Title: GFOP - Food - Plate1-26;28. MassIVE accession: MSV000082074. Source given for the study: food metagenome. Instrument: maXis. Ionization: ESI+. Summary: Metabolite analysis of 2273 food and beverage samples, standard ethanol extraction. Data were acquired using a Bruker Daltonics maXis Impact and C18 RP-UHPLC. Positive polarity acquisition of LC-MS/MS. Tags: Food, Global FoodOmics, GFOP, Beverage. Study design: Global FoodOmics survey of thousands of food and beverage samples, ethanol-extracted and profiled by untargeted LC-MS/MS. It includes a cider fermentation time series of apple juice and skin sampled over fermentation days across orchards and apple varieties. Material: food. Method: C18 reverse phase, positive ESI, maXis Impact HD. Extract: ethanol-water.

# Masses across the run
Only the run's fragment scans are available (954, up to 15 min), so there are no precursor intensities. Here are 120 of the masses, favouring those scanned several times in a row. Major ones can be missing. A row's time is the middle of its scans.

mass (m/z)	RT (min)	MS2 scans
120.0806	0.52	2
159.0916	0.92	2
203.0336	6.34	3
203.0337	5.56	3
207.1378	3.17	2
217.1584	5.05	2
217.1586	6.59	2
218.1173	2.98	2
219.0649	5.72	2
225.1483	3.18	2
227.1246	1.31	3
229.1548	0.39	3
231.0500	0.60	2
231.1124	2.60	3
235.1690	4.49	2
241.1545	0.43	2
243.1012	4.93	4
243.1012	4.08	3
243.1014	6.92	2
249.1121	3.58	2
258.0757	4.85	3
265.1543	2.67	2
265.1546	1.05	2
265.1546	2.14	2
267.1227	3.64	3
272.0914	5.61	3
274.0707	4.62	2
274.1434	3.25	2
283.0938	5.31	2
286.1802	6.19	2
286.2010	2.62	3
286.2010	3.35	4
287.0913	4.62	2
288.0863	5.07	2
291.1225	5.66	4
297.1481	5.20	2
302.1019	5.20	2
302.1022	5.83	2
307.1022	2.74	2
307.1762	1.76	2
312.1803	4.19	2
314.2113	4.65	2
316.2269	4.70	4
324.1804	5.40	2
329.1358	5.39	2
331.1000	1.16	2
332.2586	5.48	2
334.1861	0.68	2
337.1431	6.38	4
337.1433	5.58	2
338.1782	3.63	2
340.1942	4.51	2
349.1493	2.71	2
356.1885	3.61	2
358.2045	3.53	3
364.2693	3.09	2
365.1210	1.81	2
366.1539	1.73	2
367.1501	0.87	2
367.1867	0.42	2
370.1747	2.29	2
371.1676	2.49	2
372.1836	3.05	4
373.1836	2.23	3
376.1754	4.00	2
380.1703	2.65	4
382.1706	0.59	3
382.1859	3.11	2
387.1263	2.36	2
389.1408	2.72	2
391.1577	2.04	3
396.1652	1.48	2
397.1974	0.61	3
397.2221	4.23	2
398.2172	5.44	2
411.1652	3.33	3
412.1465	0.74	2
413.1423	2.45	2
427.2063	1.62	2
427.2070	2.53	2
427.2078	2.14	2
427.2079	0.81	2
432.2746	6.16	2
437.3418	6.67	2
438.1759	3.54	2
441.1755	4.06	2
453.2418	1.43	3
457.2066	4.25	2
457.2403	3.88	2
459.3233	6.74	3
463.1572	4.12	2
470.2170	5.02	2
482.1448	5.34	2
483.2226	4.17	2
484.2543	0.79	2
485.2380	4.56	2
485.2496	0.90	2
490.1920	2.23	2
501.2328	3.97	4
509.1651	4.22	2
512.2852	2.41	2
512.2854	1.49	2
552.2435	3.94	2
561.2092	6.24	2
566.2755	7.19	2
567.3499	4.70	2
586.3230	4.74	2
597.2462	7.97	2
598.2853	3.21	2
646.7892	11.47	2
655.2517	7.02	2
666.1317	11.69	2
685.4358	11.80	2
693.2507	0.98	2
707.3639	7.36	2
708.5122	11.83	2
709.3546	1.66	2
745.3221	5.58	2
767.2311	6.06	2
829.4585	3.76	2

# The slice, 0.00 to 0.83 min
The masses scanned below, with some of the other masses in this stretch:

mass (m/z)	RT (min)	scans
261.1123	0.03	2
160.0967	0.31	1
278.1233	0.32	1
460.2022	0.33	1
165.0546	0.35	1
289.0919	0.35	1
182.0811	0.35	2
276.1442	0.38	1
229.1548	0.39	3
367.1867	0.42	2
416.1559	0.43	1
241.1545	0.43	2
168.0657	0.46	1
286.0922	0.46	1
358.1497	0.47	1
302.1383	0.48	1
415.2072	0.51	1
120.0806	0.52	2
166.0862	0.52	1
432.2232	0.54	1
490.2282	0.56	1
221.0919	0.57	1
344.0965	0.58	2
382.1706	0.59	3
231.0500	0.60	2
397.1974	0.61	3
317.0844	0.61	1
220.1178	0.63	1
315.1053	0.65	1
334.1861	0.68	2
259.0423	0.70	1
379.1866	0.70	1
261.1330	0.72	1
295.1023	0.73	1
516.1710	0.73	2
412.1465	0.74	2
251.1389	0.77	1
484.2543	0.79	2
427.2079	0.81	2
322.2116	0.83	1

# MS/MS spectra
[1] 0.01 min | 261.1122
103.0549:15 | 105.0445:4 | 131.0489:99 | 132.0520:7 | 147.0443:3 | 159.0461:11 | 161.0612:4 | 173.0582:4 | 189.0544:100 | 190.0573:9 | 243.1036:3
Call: C15H17O4+; most likely C15H16O4 as [M+H]+. No structure assigned. Confidence 0.74. Class: Coumarins and derivatives.
Candidates, with the chance of each: Meranzin, COc1ccc2ccc(=O)oc2c1CC(O)C(C)(C)O as [M+H-H2O]+ 0.13 | Isomeranzin, COc1ccc2ccc(=O)oc2c1CC(=O)C(C)C as [M+H]+ 0.09 | Meranzin, COc1ccc2ccc(=O)oc2c1CC1OC1(C)C as [M+H]+ 0.08 | other 0.70
Assigned peaks: m/z 189.0544 C11H9O3+ | m/z 131.0489 C9H7O+ | m/z 103.0549 C8H7+

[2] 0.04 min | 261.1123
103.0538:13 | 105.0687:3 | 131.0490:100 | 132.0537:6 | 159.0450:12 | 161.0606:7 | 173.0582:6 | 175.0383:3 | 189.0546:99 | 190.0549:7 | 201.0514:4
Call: C15H17O4+; most likely C15H16O4 as [M+H]+. No structure assigned. Confidence 0.74. Class: Coumarins and derivatives.
Candidates, with the chance of each: Meranzin, COc1ccc2ccc(=O)oc2c1CC(O)C(C)(C)O as [M+H-H2O]+ 0.13 | Isomeranzin, COc1ccc2ccc(=O)oc2c1CC(=O)C(C)C as [M+H]+ 0.09 | Meranzin, COc1ccc2ccc(=O)oc2c1CC1OC1(C)C as [M+H]+ 0.08 | other 0.70
Assigned peaks: m/z 189.0546 C11H9O3+ | m/z 131.0490 C9H7O+ | m/z 103.0538 C8H7+

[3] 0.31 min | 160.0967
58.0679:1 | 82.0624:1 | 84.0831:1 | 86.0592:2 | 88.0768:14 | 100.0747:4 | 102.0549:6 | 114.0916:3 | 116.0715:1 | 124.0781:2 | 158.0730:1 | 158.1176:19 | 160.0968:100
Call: The ion is C7H14NO3+. This scan alone may not settle the call.

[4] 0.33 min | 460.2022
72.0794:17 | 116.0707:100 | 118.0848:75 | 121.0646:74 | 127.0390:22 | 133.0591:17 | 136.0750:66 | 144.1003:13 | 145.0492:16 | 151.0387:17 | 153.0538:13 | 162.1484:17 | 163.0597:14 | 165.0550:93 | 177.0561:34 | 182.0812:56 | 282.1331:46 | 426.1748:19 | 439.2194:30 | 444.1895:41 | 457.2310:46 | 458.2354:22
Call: Fragments with one fitting formula: 162.1484 C8H20NO2+, 127.0390 C6H7O3+, 121.0646 C8H9O+, 116.0707 C5H10NO2+. No confident formula. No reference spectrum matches.

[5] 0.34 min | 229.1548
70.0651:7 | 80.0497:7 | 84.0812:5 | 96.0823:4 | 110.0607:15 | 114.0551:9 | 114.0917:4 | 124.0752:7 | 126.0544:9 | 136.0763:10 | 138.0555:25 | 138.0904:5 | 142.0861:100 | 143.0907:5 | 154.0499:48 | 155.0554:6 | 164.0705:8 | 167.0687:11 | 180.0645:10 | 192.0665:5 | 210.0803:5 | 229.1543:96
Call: [M]+ of C11H21N2O3; best candidate, uncertain: Tmap, CC(C(=O)N1CCCC1C(=O)[O-])[N+](C)(C)C. This scan alone may not settle the call. Confidence 0.63.
Candidates for C11H20N2O3 [M]+, with the chance of each: Tmap, CC(C(=O)N1CCCC1C(=O)[O-])[N+](C)(C)C 0.63 | other 0.37
Assigned peaks: m/z 229.1543 C11H21N2O3+ (precursor) | m/z 142.0861 C7H12NO2+ | m/z 138.0904 C8H12NO+ | m/z 136.0763 C8H10NO+ | m/z 126.0544 C6H8NO2+ | m/z 124.0752 C7H10NO+ | m/z 114.0917 C6H12NO+ | m/z 114.0551 C5H8NO2+ | m/z 110.0607 C6H8NO+ | m/z 84.0812 C5H10N+ | m/z 80.0497 C5H6N+ | m/z 70.0651 C4H8N+

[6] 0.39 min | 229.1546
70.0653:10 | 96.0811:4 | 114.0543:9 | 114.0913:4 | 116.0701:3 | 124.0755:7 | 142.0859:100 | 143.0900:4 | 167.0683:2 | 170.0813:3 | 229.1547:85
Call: [M]+ of C11H21N2O3; best candidate, uncertain: Tmap, CC(C(=O)N1CCCC1C(=O)[O-])[N+](C)(C)C. Confidence 0.69.
Candidates, with the chance of each: Tmap, CC(C(=O)N1CCCC1C(=O)[O-])[N+](C)(C)C as [M]+ 0.69 | C[N+](C)(C)CCC(=O)N1CCCC1C(=O)O as [M]+ (in silico) 0.03 | other 0.28
Assigned peaks: m/z 229.1547 C11H21N2O3+ (precursor) | m/z 142.0859 C7H12NO2+ | m/z 124.0755 C7H10NO+ | m/z 114.0543 C5H8NO2+ | m/z 70.0653 C4H8N+

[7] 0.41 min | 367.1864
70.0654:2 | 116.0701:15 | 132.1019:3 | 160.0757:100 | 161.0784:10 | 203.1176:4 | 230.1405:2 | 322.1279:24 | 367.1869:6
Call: [M+H]+ of C18H26N2O6; a weak lead is CN(C)CCc1c[nH]c2ccc(OC3OC(CO)C(O)C(O)C3O)cc12 or something close to it. Confidence 0.52.
Assigned peaks: m/z 367.1869 C18H27N2O6+ (precursor) | m/z 322.1279 C16H20NO6+ | m/z 203.1176 C12H15N2O+ | m/z 160.0757 C10H10NO+ | m/z 116.0701 C5H10NO2+

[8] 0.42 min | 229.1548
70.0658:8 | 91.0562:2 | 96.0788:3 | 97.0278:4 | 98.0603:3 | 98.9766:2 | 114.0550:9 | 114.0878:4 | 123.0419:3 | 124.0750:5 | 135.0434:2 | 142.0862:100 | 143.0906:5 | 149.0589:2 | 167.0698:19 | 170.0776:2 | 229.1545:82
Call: [M]+ of C11H21N2O3, probably Tmap, CC(C(=O)N1CCCC1C(=O)[O-])[N+](C)(C)C. This scan alone may not settle the call. Confidence 0.73.
Candidates for C11H20N2O3 [M]+, with the chance of each: Tmap, CC(C(=O)N1CCCC1C(=O)[O-])[N+](C)(C)C 0.73 | other 0.27
Assigned peaks: m/z 229.1545 C11H21N2O3+ (precursor) | m/z 142.0862 C7H12NO2+ | m/z 124.0750 C7H10NO+ | m/z 114.0550 C5H8NO2+ | m/z 97.0278 C5H5O2+ | m/z 70.0658 C4H8N+ pyrrolinium (proline/pyrrolidine immonium)

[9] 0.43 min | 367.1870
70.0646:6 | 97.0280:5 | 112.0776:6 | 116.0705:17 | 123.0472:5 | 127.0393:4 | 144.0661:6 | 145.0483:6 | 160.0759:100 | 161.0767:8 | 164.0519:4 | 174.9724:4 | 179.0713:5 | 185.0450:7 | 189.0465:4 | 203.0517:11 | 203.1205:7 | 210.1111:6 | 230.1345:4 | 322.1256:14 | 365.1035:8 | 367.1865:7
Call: C18H27N2O6+; most likely C18H26N2O6 as [M+H]+. No structure assigned. This scan alone may not settle the call. Confidence 0.93.
Candidates for C18H26N2O6 [M+H]+, with the chance of each: CN(C)CCc1c[nH]c2ccc(OC3OC(CO)C(O)C(O)C3O)cc12 0.48 | CN(C)CCc1c[nH]c2cc(OC3OC(CO)C(O)C(O)C3O)ccc12 0.17 | other 0.35
Assigned peaks: m/z 367.1865 C18H27N2O6+ (precursor) | m/z 185.0450 C8H9O5+ | m/z 160.0759 C10H10NO+ | m/z 144.0661 C6H10NO3+ | m/z 116.0705 C5H10NO2+ | m/z 97.0280 C5H5O2+ | m/z 70.0646 C4H8N+

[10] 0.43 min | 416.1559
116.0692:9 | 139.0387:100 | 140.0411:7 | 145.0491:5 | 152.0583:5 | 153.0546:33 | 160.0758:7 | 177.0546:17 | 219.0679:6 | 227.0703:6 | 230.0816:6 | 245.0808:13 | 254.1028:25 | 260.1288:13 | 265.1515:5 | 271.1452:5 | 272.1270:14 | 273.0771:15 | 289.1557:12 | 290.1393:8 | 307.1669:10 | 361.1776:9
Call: Precursor loses C6H10O5 to 254.1028. Fragments with one fitting formula: 153.0546 C8H9O3+, 139.0387 C7H7O3+. No confident formula. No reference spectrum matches.

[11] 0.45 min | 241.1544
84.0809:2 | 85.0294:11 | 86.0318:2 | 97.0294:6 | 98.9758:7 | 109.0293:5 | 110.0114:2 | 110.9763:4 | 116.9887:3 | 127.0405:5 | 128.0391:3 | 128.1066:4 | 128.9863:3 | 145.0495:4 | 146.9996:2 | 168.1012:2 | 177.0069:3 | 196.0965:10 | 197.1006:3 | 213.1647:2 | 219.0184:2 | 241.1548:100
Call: Precursor loses C2H7N to 196.0965. Fragments with one fitting formula: 128.1066 C7H14NO+, 84.0809 C5H10N+. Often a marker: 84.0809 (lysine or pipecolate immonium); isomers are possible. No confident formula. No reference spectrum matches.

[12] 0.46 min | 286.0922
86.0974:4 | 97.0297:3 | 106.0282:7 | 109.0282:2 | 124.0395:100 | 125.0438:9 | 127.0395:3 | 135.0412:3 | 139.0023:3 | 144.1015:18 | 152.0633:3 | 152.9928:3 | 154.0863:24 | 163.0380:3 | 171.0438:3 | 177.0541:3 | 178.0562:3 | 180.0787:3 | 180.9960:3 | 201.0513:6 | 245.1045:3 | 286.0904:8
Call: C12H16NO7+; most likely C12H15NO7 as [M+H]+. No structure assigned. Confidence 0.76.
Assigned peaks: m/z 286.0904 C12H16NO7+ (precursor) | m/z 154.0863 C8H12NO2+ | m/z 124.0395 C6H6NO2+ | m/z 106.0282 C6H4NO+

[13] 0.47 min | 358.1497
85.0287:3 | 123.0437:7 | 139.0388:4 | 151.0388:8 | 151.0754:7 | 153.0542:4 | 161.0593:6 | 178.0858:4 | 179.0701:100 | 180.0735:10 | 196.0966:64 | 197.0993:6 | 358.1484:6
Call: Tentative composition C16H24NO8+. Confidence 0.77.
Assigned peaks: m/z 358.1484 C16H24NO8+ (precursor) | m/z 196.0966 C10H14NO3+ | m/z 179.0701 C10H11O3+ | m/z 178.0858 C10H12NO2+ | m/z 161.0593 C10H9O2+ | m/z 153.0542 C8H9O3+ | m/z 151.0754 C9H11O2+ | m/z 151.0388 C8H7O3+ | m/z 139.0388 C7H7O3+ | m/z 123.0437 C7H7O2+

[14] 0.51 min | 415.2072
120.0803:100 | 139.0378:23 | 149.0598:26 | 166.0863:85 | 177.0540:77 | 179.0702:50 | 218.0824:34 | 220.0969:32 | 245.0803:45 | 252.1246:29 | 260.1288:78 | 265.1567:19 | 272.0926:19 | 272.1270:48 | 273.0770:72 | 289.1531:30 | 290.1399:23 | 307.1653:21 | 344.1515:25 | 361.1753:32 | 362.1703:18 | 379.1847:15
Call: Reads as metal adduct ion. Confidence 0.60.

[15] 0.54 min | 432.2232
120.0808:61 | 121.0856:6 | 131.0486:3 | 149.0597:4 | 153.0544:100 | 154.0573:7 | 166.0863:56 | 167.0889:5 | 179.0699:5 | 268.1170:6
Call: Fragments with one fitting formula: 153.0544 C8H9O3+, 120.0808 C8H10N+. Often a marker: 120.0808 (phenylalanine immonium); isomers are possible. No confident formula. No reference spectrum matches.

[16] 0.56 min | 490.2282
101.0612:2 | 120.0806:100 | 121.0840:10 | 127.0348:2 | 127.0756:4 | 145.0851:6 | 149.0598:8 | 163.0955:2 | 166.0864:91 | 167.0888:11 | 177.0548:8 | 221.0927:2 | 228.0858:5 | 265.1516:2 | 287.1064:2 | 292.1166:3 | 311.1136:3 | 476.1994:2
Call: Fragments with one fitting formula: 166.0864 C9H12NO2+, 120.0806 C8H10N+. Often a marker: 120.0806 (phenylalanine immonium); isomers are possible. No confident formula. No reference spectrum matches.

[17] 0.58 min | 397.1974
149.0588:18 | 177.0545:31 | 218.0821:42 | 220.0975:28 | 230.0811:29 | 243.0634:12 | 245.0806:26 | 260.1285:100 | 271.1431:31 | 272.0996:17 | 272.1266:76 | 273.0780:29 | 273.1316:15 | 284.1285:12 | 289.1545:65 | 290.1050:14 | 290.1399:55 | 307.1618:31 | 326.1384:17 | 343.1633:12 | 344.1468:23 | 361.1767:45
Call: Tentative composition C19H29N2O7+. Confidence 0.69.
Assigned peaks: m/z 361.1767 C19H25N2O5+ | m/z 343.1633 C19H23N2O4+ | m/z 326.1384 C19H20NO4+ | m/z 289.1545 C16H21N2O3+ | m/z 284.1285 C17H18NO3+ | m/z 272.1266 C16H18NO3+ | m/z 272.0996 C11H16N2O6+• | m/z 271.1431 C16H19N2O2+ | m/z 260.1285 C15H18NO3+ | m/z 220.0975 C12H14NO3+ | m/z 177.0545 C10H9O3+ | m/z 149.0588 C9H9O2+

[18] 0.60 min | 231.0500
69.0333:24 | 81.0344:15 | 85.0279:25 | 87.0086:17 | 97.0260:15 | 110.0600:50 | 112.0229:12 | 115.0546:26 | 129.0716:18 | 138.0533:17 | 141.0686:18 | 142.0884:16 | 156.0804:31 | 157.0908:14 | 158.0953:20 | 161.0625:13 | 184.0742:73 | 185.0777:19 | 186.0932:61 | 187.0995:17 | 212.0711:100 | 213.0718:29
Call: Fragments with one fitting formula: 110.0600 C6H8NO+, 85.0279 C4H5O2+, 69.0333 C4H5O+. No confident formula. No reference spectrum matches.

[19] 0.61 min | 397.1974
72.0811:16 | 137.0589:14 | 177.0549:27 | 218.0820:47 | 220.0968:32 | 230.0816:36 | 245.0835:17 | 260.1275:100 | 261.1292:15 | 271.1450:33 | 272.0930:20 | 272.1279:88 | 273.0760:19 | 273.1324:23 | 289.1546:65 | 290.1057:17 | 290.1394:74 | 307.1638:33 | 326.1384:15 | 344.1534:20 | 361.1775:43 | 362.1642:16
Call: Tentative composition C19H29N2O7+. Confidence 0.69.
Assigned peaks: m/z 326.1384 C19H20NO4+ | m/z 307.1638 C16H23N2O4+ | m/z 290.1394 C16H20NO4+ | m/z 289.1546 C16H21N2O3+ | m/z 272.1279 C16H18NO3+ | m/z 260.1275 C15H18NO3+ | m/z 220.0968 C12H14NO3+ | m/z 177.0549 C10H9O3+ | m/z 137.0589 C8H9O2+ | m/z 72.0811 C4H10N+

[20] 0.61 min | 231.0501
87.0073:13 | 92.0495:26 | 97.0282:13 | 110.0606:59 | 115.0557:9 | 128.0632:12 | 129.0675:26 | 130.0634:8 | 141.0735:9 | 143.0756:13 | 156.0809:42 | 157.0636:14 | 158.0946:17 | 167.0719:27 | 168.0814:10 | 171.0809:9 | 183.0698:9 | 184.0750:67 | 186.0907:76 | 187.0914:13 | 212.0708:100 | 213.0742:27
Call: Fragments with one fitting formula: 110.0606 C6H8NO+, 97.0282 C5H5O2+, 92.0495 C6H6N+, 87.0073 C3H3O3+. No confident formula. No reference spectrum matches.

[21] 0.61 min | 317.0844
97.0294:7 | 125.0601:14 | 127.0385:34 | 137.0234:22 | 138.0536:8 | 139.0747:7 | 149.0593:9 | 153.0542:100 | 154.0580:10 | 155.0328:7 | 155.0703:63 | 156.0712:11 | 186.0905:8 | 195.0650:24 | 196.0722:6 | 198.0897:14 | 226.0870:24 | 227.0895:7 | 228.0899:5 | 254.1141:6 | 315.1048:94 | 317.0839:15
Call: Fragments with one fitting formula: 155.0703 C8H11O3+, 153.0542 C8H9O3+, 125.0601 C7H9O2+. No confident formula. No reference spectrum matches.

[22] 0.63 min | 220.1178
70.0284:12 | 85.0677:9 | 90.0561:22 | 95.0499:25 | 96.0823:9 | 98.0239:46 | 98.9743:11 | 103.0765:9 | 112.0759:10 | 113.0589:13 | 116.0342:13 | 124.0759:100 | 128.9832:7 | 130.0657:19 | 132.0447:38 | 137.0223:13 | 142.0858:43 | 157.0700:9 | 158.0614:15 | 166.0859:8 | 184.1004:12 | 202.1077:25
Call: [M+H]+ of C9H17NO5, probably pantothenic acid, CC(C)(CO)C(O)C(=O)NCCC(=O)O. Confidence 0.79.
Candidates for C9H17NO5 [M+H]+, with the chance of each: pantothenic acid, CC(C)(CO)C(O)C(=O)NCCC(=O)O 0.79 | 3-[(3,5-dihydroxy-3-methylpentanoyl)amino]propanoic acid, CC(O)(CCO)CC(=O)NCCC(=O)O 0.03 | other 0.18
Assigned peaks: m/z 202.1077 C9H16NO4+ | m/z 166.0859 C9H12NO2+ | m/z 142.0858 C7H12NO2+ | m/z 132.0447 C8H6NO+ | m/z 130.0657 C9H8N+ | m/z 124.0759 C7H10NO+ | m/z 116.0342 C4H6NO3+ | m/z 113.0589 C6H9O2+ | m/z 112.0759 C6H10NO+ | m/z 98.0239 C4H4NO2+ | m/z 95.0499 C6H7O+ | m/z 70.0284 C3H4NO+

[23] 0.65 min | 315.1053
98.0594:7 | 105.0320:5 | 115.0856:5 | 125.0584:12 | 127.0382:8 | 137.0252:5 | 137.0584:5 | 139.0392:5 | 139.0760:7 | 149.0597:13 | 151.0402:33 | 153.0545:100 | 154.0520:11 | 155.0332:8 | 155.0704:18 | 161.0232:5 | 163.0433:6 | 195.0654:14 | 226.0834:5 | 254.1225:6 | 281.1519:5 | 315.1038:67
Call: Fragments with one fitting formula: 155.0704 C8H11O3+, 153.0545 C8H9O3+. No confident formula. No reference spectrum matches.

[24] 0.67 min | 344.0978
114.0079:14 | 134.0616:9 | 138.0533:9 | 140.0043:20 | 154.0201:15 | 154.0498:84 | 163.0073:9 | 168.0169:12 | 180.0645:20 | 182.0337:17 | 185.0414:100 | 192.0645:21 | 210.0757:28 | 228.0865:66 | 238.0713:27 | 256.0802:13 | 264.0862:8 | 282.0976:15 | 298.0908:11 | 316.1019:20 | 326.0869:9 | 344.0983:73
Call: Tentative composition C14H18NO9+. Confidence 0.73.
Assigned peaks: m/z 344.0983 C14H18NO9+ (precursor) | m/z 326.0869 C14H16NO8+ | m/z 316.1019 C13H18NO8+ | m/z 298.0908 C13H16NO7+ | m/z 282.0976 C13H16NO6+ | m/z 264.0862 C13H14NO5+ | m/z 256.0802 C11H14NO6+ | m/z 238.0713 C11H12NO5+ | m/z 228.0865 C10H14NO5+ | m/z 210.0757 C10H12NO4+ | m/z 192.0645 C10H10NO3+ | m/z 180.0645 C9H10NO3+ | m/z 154.0498 C7H8NO3+

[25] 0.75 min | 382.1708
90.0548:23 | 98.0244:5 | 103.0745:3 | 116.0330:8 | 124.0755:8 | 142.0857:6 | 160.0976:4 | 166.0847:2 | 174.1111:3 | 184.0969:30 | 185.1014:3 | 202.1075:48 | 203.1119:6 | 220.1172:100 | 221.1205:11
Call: [M+H]+ of C15H27NO10; a weak lead is CC(C)(COC1OC(CO)C(O)C(O)C1O)C(O)C(=O)NCCC(=O)O or something close to it. Confidence 0.67. Class: Fatty Acyls.
Candidates for C15H27NO10 [M+H]+, with the chance of each: CC(C)(COC1OC(CO)C(O)C(O)C1O)C(O)C(=O)NCCC(=O)O 0.23 | other 0.77
Assigned peaks: m/z 220.1172 C9H18NO5+ | m/z 202.1075 C9H16NO4+ | m/z 184.0969 C9H14NO3+ | m/z 160.0976 C7H14NO3+ | m/z 142.0857 C7H12NO2+ | m/z 124.0755 C7H10NO+ | m/z 98.0244 C4H4NO2+ | m/z 90.0548 C3H8NO2+

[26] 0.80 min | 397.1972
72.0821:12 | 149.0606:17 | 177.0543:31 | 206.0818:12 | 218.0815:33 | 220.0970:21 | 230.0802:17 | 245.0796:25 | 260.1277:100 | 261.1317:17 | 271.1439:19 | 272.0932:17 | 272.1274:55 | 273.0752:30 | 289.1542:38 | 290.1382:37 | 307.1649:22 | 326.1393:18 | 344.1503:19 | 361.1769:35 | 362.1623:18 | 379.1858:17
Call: Tentative composition C19H29N2O7+. Confidence 0.69.
Assigned peaks: m/z 379.1858 C19H27N2O6+ | m/z 361.1769 C19H25N2O5+ | m/z 344.1503 C19H22NO5+ | m/z 326.1393 C19H20NO4+ | m/z 307.1649 C16H23N2O4+ | m/z 290.1382 C16H20NO4+ | m/z 289.1542 C16H21N2O3+ | m/z 272.1274 C16H18NO3+ | m/z 271.1439 C16H19N2O2+ | m/z 260.1277 C15H18NO3+ | m/z 220.0970 C12H14NO3+ | m/z 218.0815 C12H12NO3+ | m/z 206.0818 C11H12NO3+ | m/z 177.0543 C10H9O3+

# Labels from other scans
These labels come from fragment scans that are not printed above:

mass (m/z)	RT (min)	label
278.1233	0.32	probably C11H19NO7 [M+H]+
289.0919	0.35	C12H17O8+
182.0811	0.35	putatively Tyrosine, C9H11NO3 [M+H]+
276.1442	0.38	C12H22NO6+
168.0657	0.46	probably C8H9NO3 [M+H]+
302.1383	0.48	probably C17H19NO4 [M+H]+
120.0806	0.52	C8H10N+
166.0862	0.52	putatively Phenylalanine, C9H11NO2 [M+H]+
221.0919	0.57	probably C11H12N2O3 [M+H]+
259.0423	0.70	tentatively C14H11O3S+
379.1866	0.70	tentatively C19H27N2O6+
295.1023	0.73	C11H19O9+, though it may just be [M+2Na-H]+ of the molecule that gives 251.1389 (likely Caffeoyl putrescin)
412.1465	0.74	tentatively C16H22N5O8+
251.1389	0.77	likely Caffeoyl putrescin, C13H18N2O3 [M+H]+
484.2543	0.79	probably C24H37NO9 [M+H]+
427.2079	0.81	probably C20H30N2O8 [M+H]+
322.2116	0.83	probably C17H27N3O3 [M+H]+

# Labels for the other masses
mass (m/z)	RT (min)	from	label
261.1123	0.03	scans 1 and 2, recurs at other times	probably C15H16O4 [M+H]+ (perhaps background, or a peak's tail)
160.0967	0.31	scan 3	probably C7H14NO3+
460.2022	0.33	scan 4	not assigned
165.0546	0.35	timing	probably [M+H-NH3]+ of the molecule that gives 182.0811 (putatively Tyrosine)
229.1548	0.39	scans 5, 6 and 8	likely Tmap, C11H21N2O3 [M]+
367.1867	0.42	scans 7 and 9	tentatively CN(C)CCc1c[nH]c2ccc(OC3OC(CO)C(O)C(O)C3O)cc12 or an isomer, C18H26N2O6 [M+H]+
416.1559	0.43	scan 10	not assigned
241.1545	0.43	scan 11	not assigned
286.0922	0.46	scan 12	probably C12H15NO7 [M+H]+
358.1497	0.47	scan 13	tentatively C16H24NO8+
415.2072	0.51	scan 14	probably a metal adduct ion
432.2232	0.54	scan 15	not assigned
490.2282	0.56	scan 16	not assigned
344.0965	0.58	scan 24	tentatively C14H18NO9+
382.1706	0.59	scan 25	tentatively CC(C)(COC1OC(CO)C(O)C(O)C1O)C(O)C(=O)NCCC(=O)O or an isomer, C15H27NO10 [M+H]+
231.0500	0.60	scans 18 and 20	not assigned
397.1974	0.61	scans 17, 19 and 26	tentatively C19H29N2O7+
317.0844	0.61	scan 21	not assigned
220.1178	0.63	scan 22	likely pantothenic acid, C9H17NO5 [M+H]+
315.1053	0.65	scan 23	not assigned
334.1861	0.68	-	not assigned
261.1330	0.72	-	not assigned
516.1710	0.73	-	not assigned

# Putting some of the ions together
- At 0.35 min, 2 masses probably come from one molecule, putatively Tyrosine (C9H11NO3): 182.0811 [M+H]+ and 165.0546 [M+H-NH3]+.